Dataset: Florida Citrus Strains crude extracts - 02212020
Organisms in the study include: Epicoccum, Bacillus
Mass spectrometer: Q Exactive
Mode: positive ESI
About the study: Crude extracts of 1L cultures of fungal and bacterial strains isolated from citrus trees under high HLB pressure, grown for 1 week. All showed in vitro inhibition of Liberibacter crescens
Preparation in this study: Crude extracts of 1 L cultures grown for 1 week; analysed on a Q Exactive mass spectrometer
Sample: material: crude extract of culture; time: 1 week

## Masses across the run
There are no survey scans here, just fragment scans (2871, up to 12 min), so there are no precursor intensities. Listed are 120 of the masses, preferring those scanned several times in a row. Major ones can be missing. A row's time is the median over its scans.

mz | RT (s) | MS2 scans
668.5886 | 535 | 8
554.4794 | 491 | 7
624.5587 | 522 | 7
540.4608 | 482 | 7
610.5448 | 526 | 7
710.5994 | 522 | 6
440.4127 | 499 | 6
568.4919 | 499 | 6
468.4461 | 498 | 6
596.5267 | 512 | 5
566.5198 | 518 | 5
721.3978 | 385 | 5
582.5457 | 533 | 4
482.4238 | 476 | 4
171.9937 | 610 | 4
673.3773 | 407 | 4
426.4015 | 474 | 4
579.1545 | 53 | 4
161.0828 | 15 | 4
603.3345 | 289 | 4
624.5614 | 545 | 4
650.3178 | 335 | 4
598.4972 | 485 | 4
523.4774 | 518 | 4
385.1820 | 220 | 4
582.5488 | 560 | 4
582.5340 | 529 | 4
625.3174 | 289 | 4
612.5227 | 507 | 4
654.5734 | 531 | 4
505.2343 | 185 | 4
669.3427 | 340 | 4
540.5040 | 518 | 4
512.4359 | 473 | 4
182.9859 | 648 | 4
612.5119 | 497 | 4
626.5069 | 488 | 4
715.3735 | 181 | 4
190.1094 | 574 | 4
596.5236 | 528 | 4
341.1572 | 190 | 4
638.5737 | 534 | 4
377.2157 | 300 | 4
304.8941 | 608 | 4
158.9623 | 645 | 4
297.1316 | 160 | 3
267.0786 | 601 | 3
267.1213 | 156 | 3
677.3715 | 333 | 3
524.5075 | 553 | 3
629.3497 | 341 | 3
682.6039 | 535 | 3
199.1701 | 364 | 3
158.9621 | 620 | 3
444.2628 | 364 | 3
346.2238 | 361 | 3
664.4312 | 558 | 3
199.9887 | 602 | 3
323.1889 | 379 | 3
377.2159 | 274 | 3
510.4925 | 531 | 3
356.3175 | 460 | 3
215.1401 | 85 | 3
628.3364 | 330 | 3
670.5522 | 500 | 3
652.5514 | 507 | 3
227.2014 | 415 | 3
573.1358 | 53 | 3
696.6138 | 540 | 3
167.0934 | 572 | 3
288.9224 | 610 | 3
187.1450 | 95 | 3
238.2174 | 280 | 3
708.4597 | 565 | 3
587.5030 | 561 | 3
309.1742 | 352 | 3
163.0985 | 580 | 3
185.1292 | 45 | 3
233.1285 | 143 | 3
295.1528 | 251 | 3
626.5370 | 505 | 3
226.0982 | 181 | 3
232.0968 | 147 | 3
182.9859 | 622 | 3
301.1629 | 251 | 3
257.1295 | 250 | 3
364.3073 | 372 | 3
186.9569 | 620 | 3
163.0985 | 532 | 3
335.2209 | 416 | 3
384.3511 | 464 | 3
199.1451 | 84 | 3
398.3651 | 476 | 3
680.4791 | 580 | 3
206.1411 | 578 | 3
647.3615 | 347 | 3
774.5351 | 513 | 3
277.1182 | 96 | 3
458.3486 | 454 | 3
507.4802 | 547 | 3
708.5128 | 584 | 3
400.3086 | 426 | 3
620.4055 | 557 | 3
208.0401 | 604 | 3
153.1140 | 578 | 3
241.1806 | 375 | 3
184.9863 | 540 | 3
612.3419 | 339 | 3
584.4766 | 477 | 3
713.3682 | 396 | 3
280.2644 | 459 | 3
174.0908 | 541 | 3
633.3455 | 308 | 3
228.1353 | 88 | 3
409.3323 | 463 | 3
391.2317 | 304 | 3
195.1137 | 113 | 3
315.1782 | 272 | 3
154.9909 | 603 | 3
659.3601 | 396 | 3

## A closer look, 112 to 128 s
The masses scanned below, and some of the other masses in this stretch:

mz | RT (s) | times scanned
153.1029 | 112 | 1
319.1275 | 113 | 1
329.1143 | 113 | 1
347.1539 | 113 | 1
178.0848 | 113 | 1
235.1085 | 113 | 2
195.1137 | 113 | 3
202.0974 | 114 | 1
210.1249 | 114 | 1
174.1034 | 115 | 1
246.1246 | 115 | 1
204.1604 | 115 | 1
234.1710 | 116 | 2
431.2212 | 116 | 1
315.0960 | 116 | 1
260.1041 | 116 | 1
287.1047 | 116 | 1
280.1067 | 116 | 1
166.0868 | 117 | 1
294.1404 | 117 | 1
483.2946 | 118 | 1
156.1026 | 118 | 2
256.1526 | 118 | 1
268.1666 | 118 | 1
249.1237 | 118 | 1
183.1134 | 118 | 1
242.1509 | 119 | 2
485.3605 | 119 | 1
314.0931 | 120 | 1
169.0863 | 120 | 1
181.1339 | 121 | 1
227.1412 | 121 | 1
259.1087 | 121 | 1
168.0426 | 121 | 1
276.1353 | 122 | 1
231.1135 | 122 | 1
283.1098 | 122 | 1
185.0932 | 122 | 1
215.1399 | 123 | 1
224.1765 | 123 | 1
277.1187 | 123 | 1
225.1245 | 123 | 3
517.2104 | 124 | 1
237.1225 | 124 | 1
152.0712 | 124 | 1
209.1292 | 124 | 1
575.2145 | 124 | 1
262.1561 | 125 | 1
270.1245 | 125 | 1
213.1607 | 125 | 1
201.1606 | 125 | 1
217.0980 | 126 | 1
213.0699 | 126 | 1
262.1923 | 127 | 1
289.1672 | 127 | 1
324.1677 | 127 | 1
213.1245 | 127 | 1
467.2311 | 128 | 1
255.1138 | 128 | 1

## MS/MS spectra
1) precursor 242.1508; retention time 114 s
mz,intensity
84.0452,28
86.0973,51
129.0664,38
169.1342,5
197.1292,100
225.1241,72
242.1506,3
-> The ion is C11H20N3O3+. Confidence 1.00.
Assigned peaks: 242.1506: precursor; 225.1241: C11H17N2O3+; 197.1292: C10H17N2O2+; 169.1342: C9H17N2O+; 129.0664: C5H9N2O2+; 86.0973: C5H12N+; 84.0452: C4H6NO+

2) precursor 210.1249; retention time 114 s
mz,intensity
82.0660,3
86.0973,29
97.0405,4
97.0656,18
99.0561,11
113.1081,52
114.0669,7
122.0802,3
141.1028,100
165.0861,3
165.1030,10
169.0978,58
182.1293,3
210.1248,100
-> Tentative composition C10H16N3O2+. This ion alone may not settle the call. Confidence 0.86.
Assigned peaks: 210.1248: precursor; 169.0978: C8H13N2O2+; 165.1030: C9H13N2O+; 141.1028: C7H13N2O+; 114.0669: C4H8N3O+; 113.1081: C6H13N2+; 99.0561: C4H7N2O+; 97.0656: C6H9O+; 97.0405: C4H5N2O+; 86.0973: C5H12N+

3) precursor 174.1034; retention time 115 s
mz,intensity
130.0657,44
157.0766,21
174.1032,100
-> Ion C10H12N3+, likely [M+H]+ of C10H11N3; structure open. Confidence 0.75.
Assigned peaks: 174.1032: precursor; 157.0766: C10H9N2+; 130.0657: C9H8N+

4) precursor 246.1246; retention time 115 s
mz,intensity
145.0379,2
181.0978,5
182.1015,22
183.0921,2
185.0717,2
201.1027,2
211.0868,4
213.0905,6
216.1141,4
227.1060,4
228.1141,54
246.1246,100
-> Tentative composition C13H16N3O2+. This ion alone may not settle the call. Confidence 0.75.
Assigned peaks: 246.1246: precursor; 228.1141: C13H14N3O+; 216.1141: C12H14N3O+; 213.0905: C12H11N3O+•; 211.0868: C13H11N2O+; 201.1027: C12H13N2O+; 181.0978: C9H13N2O2+

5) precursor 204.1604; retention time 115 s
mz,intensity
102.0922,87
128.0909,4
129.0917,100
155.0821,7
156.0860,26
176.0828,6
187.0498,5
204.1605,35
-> Tentative composition C10H22NO3+. Confidence 0.62.
Assigned peaks: 204.1605: precursor; 129.0917: C7H13O2+; 102.0922: C5H12NO+

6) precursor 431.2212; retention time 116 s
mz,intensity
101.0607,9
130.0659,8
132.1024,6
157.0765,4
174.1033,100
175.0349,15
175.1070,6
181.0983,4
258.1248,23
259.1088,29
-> Fragments with one fitting formula: 174.1033 C10H12N3+, 132.1024 C6H14NO2+, 130.0659 C9H8N+, 101.0607 C5H9O2+. Formula candidates: C19H32N6NaO2S+ 0.21. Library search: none.

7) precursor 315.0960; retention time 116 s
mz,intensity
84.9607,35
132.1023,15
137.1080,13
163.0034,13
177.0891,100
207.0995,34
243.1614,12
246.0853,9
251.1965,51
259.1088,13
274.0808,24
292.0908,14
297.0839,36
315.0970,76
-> Tentative composition C11H16N5O4S+. What was isolated is the M+1 isotope of that ion.

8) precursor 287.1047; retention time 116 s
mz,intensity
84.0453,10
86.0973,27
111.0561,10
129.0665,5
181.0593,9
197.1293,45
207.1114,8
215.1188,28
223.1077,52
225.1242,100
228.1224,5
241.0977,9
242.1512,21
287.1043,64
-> Fragments with one fitting formula: 111.0561 C5H7N2O+, 86.0973 C5H12N+, 84.0453 C4H6NO+. Commonly read as 86.0973 (leucine or isoleucine immonium), though other structures fit. Formula: undetermined. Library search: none.

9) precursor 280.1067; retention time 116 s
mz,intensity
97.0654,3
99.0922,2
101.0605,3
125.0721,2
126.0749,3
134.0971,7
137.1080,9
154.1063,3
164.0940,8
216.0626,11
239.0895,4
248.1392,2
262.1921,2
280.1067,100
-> The ion is C11H19KN3O3+. This ion alone may not settle the call. Confidence 0.91.
Assigned peaks: 280.1067: precursor; 137.1080: C8H13N2+; 134.0971: C9H12N+; 125.0721: C6H9N2O+; 101.0605: C5H9O2+; 99.0922: C5H11N2+; 97.0654: C6H9O+

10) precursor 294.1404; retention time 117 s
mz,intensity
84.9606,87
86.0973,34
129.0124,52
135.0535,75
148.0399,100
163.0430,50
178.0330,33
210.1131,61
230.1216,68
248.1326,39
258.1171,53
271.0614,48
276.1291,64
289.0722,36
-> Mass differences fit H2O to 276.1291. Fragments with one fitting formula: 86.0973 C5H12N+. Commonly read as 86.0973 (leucine or isoleucine immonium), though other structures fit. Formula: undetermined. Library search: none.

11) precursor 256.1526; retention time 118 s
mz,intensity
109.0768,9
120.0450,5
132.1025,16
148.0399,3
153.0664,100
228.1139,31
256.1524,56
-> The ion is C11H23NNaO4+. This ion alone may not settle the call.

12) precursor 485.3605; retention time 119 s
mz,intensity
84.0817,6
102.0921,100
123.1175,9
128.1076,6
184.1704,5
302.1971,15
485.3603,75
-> Tentatively CC1(C)CC(OC(=O)CCC(=O)OC2CC(C)(C)N(CCO)C(C)(C)C2)CC(C)(C)N1CCO or a related isomer (C26H48N2O6, [M+H]+). Confidence 0.53.
Chance of each structure for C26H48N2O6 [M+H]+: CC1(C)CC(OC(=O)CCC(=O)OC2CC(C)(C)N(CCO)C(C)(C)C2)CC(C)(C)N1CCO (0.42); CCON1C(C)(C)CC(OC(=O)CCC(=O)OC2CC(C)(C)N(OCC)C(C)(C)C2)CC1(C)C (0.04); none of these (0.54)
Assigned peaks: 485.3603: precursor; 302.1971: C15H28NO5+; 184.1704: C11H22NO+; 128.1076: C7H14NO+; 123.1175: C9H15+; 102.0921: C5H12NO+; 84.0817: C5H10N+

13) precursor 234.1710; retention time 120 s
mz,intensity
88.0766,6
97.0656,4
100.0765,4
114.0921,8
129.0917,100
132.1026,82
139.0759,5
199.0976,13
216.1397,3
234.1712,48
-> Ion C11H24NO4+, likely [M+H]+ of C11H23NO4; structure open. Confidence 0.97.
Chance of each structure for C11H23NO4 [M+H]+: CCCCC(=O)OCCN(CCO)CCO (in silico) (0.10); CC(C)CC(=O)OCCN(CCO)CCO (in silico) (0.05); none of these (0.85)
Assigned peaks: 234.1712: precursor; 139.0759: C8H11O2+; 132.1026: C6H14NO2+; 129.0917: C7H13O2+; 114.0921: C6H12NO+; 100.0765: C5H10NO+; 97.0656: C6H9O+; 88.0766: C4H10NO+

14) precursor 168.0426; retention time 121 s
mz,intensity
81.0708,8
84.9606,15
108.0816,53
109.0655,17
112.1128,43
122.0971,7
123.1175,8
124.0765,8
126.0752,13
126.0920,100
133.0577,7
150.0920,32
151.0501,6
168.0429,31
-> Formula: undetermined. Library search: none.

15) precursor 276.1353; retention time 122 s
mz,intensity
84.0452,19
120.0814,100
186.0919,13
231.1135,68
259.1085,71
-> The ion is C14H18N3O3+. Confidence 1.00.
Assigned peaks: 259.1085: C14H15N2O3+; 231.1135: C13H15N2O2+; 186.0919: C12H12NO+; 120.0814: C8H10N+; 84.0452: C4H6NO+

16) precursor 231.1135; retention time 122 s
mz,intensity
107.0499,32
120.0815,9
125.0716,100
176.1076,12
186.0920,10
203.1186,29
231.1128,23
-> The ion is C13H15N2O2+. May be an in-source fragment. Confidence 0.99.
Assigned peaks: 231.1128: precursor; 203.1186: C12H15N2O+; 186.0920: C12H12NO+; 176.1076: C11H14NO+; 125.0716: C6H9N2O+; 120.0815: C8H10N+; 107.0499: C7H7O+

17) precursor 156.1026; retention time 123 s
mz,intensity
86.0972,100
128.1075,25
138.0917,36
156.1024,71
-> Ion C8H14NO2+, likely [M+H]+ of C8H13NO2; structure open. Confidence 0.87.
Assigned peaks: 156.1024: precursor; 138.0917: C8H12NO+; 128.1075: C7H14NO+; 86.0972: C5H12N+

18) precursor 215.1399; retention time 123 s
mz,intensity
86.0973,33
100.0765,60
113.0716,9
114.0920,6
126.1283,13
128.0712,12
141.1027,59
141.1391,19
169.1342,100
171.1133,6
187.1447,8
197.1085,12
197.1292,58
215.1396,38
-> Ion C10H19N2O3+, likely [M+H]+ of C10H18N2O3; structure open. Confidence 0.94.
Chance of each structure for C10H18N2O3 [M+H]+: CC(C)CC1NC(=O)C(C(C)O)NC1=O (0.18); 3-butan-2-yl-6-(1-hydroxyethyl)piperazine-2,5-dione, CCC(C)C1NC(=O)C(C(C)O)NC1=O (in silico) (0.10); CC(C)CC1NC(C(C)C(=O)O)NC1=O (0.03); none of these (0.69)
Assigned peaks: 215.1396: precursor; 197.1292: C10H17N2O2+; 187.1447: C9H19N2O2+; 171.1133: C8H15N2O2+; 169.1342: C9H17N2O+; 141.1391: C8H17N2+; 141.1027: C7H13N2O+; 128.0712: C6H10NO2+; 126.1283: C8H16N+; 114.0920: C6H12NO+; 113.0716: C5H9N2O+; 100.0765: C5H10NO+; 86.0973: C5H12N+

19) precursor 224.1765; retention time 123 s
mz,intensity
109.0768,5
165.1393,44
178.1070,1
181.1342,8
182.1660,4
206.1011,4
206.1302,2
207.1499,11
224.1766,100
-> Ion C12H22N3O+, likely [M+H]+ of C12H21N3O; structure open. Confidence 0.83.
Assigned peaks: 224.1766: precursor; 207.1499: C12H19N2O+; 182.1660: C10H20N3+; 181.1342: C10H17N2O+; 165.1393: C10H17N2+; 109.0768: C6H9N2+

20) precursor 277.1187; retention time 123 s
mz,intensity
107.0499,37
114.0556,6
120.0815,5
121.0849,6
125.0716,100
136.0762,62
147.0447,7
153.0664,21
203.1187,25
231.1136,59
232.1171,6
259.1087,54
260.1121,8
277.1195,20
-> Ion C14H17N2O4+, likely [M+H]+ of C14H16N2O4; structure open. Confidence 0.99.
Assigned peaks: 277.1195: precursor; 259.1087: C14H15N2O3+; 231.1136: C13H15N2O2+; 203.1187: C12H15N2O+; 153.0664: C7H9N2O2+; 147.0447: C9H7O2+; 136.0762: C8H10NO+; 125.0716: C6H9N2O+; 120.0815: C8H10N+; 114.0556: C5H8NO2+; 107.0499: C7H7O+

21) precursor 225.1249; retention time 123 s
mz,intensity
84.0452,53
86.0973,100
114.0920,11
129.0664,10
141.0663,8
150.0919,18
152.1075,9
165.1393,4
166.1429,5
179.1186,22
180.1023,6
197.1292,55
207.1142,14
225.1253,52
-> The ion is C11H17N2O3+. Confidence 1.00.
Chance of each structure: Pyroglutamylleucine, CC(C)CC(NC(=O)C1CCC(=O)N1)C(=O)O as [M+H-H2O]+ (0.14); CC(C)CC1NC(=O)C(CCC(=O)O)NC1=O as [M+H-H2O]+ (0.13); CC(C)CC1NC(=O)C2CC(=O)CN2C1=O as [M+H]+ (in silico) (0.03); none of these (0.70)
Assigned peaks: 225.1253: precursor; 207.1142: C11H15N2O2+; 197.1292: C10H17N2O2+; 180.1023: C10H14NO2+; 179.1186: C10H15N2O+; 152.1075: C9H14NO+; 150.0919: C9H12NO+; 141.0663: C6H9N2O2+; 129.0664: C5H9N2O2+; 114.0920: C6H12NO+; 86.0973: C5H12N+; 84.0452: C4H6NO+

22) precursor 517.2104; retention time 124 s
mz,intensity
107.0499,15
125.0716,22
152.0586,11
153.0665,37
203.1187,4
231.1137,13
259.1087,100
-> Tentative composition C28H29N4O6+. Confidence 0.85.
Assigned peaks: 259.1087: C14H15N2O3+; 231.1137: C13H15N2O2+; 203.1187: C12H15N2O+; 153.0665: C7H9N2O2+; 152.0586: C7H8N2O2+•; 125.0716: C6H9N2O+; 107.0499: C7H7O+

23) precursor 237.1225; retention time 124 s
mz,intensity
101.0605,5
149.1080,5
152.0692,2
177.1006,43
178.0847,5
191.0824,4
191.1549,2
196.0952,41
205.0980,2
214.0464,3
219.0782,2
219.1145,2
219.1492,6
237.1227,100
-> Elutes with scan 18, and the two masses fit one molecule, C10H18N2O3, as [M+H]+ there and [M+Na]+ here. So this ion is probably C10H18N2NaO3+.
Assigned peaks: 237.1227: precursor; 196.0952: C8H15NNaO3+; 178.0847: C8H13NNaO2+; 177.1006: C8H14N2NaO+; 152.0692: C6H11NNaO2+; 149.1080: C9H13N2+; 101.0605: C5H9O2+

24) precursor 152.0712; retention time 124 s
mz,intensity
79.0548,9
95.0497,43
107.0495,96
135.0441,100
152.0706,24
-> The ion is C8H10NO2+. Confidence 1.00.
Assigned peaks: 152.0706: precursor; 135.0441: C8H7O2+; 107.0495: C7H7O+; 95.0497: C6H7O+; 79.0548: C6H7+

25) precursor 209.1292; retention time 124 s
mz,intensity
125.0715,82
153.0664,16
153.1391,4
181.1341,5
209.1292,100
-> The ion is C11H17N2O2+. Confidence 0.97.
Assigned peaks: 209.1292: precursor; 181.1341: C10H17N2O+; 153.1391: C9H17N2+; 153.0664: C7H9N2O2+; 125.0715: C6H9N2O+

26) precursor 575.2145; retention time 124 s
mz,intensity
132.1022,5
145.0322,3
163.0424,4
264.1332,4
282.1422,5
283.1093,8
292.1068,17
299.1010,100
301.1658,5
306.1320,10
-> Ion C28H32N4NaO8+, likely [2M+Na]+ of C14H16N2O4; structure open. Confidence 0.89. Likely class: Carboxylic acids and derivatives. This ion alone may not settle the call.
Assigned peaks: 292.1068: C15H15N3NaO2+; 283.1093: C16H15N2O3+; 132.1022: C6H14NO2+

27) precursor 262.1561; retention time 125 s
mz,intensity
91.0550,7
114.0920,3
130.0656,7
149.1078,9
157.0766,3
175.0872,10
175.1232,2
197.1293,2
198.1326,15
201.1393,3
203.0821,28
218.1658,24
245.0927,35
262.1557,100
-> Tentative composition C14H20N3O2+. Confidence 0.66.
Assigned peaks: 262.1557: precursor; 218.1658: C13H20N3+; 203.0821: C11H11N2O2+; 201.1393: C13H17N2+; 197.1293: C10H17N2O2+; 175.1232: C11H15N2+; 175.0872: C10H11N2O+; 157.0766: C10H9N2+; 149.1078: C9H13N2+; 130.0656: C9H8N+; 114.0920: C6H12NO+; 91.0550: C7H7+

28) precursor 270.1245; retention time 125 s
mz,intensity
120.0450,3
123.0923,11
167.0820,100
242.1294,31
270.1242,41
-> Ion C15H16N3O2+, likely [M+H]+ of C15H15N3O2; structure open. Confidence 0.92.
Assigned peaks: 270.1242: precursor; 242.1294: C14H16N3O+; 167.0820: C8H11N2O2+; 123.0923: C7H11N2+

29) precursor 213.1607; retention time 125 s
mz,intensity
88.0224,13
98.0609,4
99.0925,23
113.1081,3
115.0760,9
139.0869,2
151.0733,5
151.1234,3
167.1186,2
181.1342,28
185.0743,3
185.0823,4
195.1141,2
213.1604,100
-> Ion C11H21N2O2+, likely [M+H]+ of C11H20N2O2; structure open. Confidence 0.77.
Assigned peaks: 213.1604: precursor; 181.1342: C10H17N2O+; 167.1186: C9H15N2O+; 151.1234: C9H15N2+; 139.0869: C7H11N2O+; 115.0760: C6H11O2+; 113.1081: C6H13N2+; 99.0925: C5H11N2+; 98.0609: C5H8NO+

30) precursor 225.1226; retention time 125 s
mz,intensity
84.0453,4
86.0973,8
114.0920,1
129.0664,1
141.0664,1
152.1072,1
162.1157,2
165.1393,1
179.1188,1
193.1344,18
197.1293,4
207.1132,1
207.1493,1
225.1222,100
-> Fragments with one fitting formula: 165.1393 C10H17N2+, 141.0664 C6H9N2O2+, 86.0973 C5H12N+, 84.0453 C4H6NO+. Commonly read as 86.0973 (leucine or isoleucine immonium), 84.0453 (glutamate or glutamine fragment), though other structures fit. Formula: undetermined. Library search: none.

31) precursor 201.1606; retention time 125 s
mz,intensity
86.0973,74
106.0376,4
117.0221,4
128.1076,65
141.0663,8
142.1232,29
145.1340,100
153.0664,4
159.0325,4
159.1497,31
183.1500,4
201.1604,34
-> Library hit: CCC(=O)NCCCCCNC(C)=O; C10H20N2O2; [M+H]+.
Assigned peaks: 201.1604: precursor; 183.1500: C10H19N2O+; 159.1497: C8H19N2O+; 145.1340: C7H17N2O+ (*NCCCCCNC(C)=O); 142.1232: C8H16NO+ (*CCCCCNC(=O)CC); 128.1076: C7H14NO+; 86.0973: C5H12N+

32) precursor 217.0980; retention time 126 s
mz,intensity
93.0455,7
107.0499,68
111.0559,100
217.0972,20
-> Ion C12H13N2O2+, likely [M+H]+ of C12H12N2O2; structure open. Confidence 0.94.
Assigned peaks: 217.0972: precursor; 111.0559: C5H7N2O+; 107.0499: C7H7O+; 93.0455: C5H5N2+

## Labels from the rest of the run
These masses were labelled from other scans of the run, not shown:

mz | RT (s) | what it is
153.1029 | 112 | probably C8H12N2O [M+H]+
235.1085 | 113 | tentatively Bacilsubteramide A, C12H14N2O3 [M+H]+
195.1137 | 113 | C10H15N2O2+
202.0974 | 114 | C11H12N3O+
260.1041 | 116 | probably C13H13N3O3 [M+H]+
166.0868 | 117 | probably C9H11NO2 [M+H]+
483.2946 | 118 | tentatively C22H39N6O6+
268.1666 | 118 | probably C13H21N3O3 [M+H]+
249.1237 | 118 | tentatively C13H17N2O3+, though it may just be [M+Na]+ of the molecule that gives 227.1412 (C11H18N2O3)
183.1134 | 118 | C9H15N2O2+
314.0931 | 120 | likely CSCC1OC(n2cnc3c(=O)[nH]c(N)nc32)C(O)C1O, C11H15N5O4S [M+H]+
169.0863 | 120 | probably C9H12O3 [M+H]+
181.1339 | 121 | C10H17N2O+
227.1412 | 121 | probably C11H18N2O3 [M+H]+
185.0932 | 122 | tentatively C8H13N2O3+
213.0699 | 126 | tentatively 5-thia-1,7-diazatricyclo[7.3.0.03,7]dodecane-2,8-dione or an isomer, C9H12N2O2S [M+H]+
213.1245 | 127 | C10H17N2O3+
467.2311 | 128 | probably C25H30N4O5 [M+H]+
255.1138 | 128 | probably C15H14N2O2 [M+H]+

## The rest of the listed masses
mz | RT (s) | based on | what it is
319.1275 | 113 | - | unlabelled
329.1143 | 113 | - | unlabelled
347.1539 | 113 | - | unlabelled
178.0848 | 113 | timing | probably [M+Na]+ of the molecule that gives 156.1026 (C8H13NO2)
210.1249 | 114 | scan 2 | tentatively C10H16N3O2+
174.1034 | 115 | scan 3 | probably C10H11N3 [M+H]+
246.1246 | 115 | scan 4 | tentatively C13H16N3O2+
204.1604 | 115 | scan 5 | tentatively C10H22NO3+
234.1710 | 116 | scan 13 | probably C11H23NO4 [M+H]+
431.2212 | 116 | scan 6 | unlabelled
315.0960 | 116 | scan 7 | perhaps an isotope peak of C11H16N5O4S+
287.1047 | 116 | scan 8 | unlabelled
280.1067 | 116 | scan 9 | probably C11H19KN3O3+
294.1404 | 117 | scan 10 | unlabelled
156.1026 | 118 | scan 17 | probably C8H13NO2 [M+H]+
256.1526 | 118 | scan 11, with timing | probably [M+Na]+ of the molecule that gives 234.1710 (C11H23NO4)
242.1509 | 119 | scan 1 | C11H20N3O3+
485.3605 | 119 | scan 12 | tentatively CC1(C)CC(OC(=O)CCC(=O)OC2CC(C)(C)N(CCO)C(C)(C)C2)CC(C)(C)N1CCO or an isomer, C26H48N2O6 [M+H]+, usually a lab contaminant
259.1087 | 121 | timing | probably [M+H-H2O]+ of the molecule that gives 277.1187 (C14H16N2O4)
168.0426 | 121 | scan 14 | unlabelled
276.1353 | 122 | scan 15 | C14H18N3O3+
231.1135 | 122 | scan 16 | C13H15N2O2+
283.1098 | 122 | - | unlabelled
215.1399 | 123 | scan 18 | probably C10H18N2O3 [M+H]+
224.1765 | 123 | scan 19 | probably C12H21N3O [M+H]+
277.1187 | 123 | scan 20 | probably C14H16N2O4 [M+H]+
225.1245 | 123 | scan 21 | C11H17N2O3+
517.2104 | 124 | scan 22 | tentatively C28H29N4O6+
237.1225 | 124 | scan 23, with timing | probably [M+Na]+ of the molecule that gives 215.1399 (C10H18N2O3)
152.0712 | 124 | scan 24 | C8H10NO2+
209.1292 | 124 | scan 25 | C11H17N2O2+
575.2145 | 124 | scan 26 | probably C14H16N2O4 [2M+Na]+
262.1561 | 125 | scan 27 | tentatively C14H20N3O2+
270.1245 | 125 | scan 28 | probably C15H15N3O2 [M+H]+
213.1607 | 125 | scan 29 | probably C11H20N2O2 [M+H]+
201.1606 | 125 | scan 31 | putatively CCC(=O)NCCCCCNC(C)=O, C10H20N2O2 [M+H]+
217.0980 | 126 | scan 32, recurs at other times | probably C12H12N2O2 [M+H]+ (perhaps background, or a peak's tail)
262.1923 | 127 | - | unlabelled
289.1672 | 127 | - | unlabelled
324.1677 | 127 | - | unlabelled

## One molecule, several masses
- At 116 s, 2 masses probably come from one molecule, C11H23NO4: 234.1710 [M+H]+ and 256.1526 [M+Na]+.
- At 118 s, 2 masses probably come from one molecule, C8H13NO2: 156.1026 [M+H]+ and 178.0848 [M+Na]+.
- At 123 s, 2 masses probably come from one molecule, C10H18N2O3: 215.1399 [M+H]+ and 237.1225 [M+Na]+.
- At 123 s, 2 masses probably come from one molecule, C14H16N2O4: 277.1187 [M+H]+ and 259.1087 [M+H-H2O]+.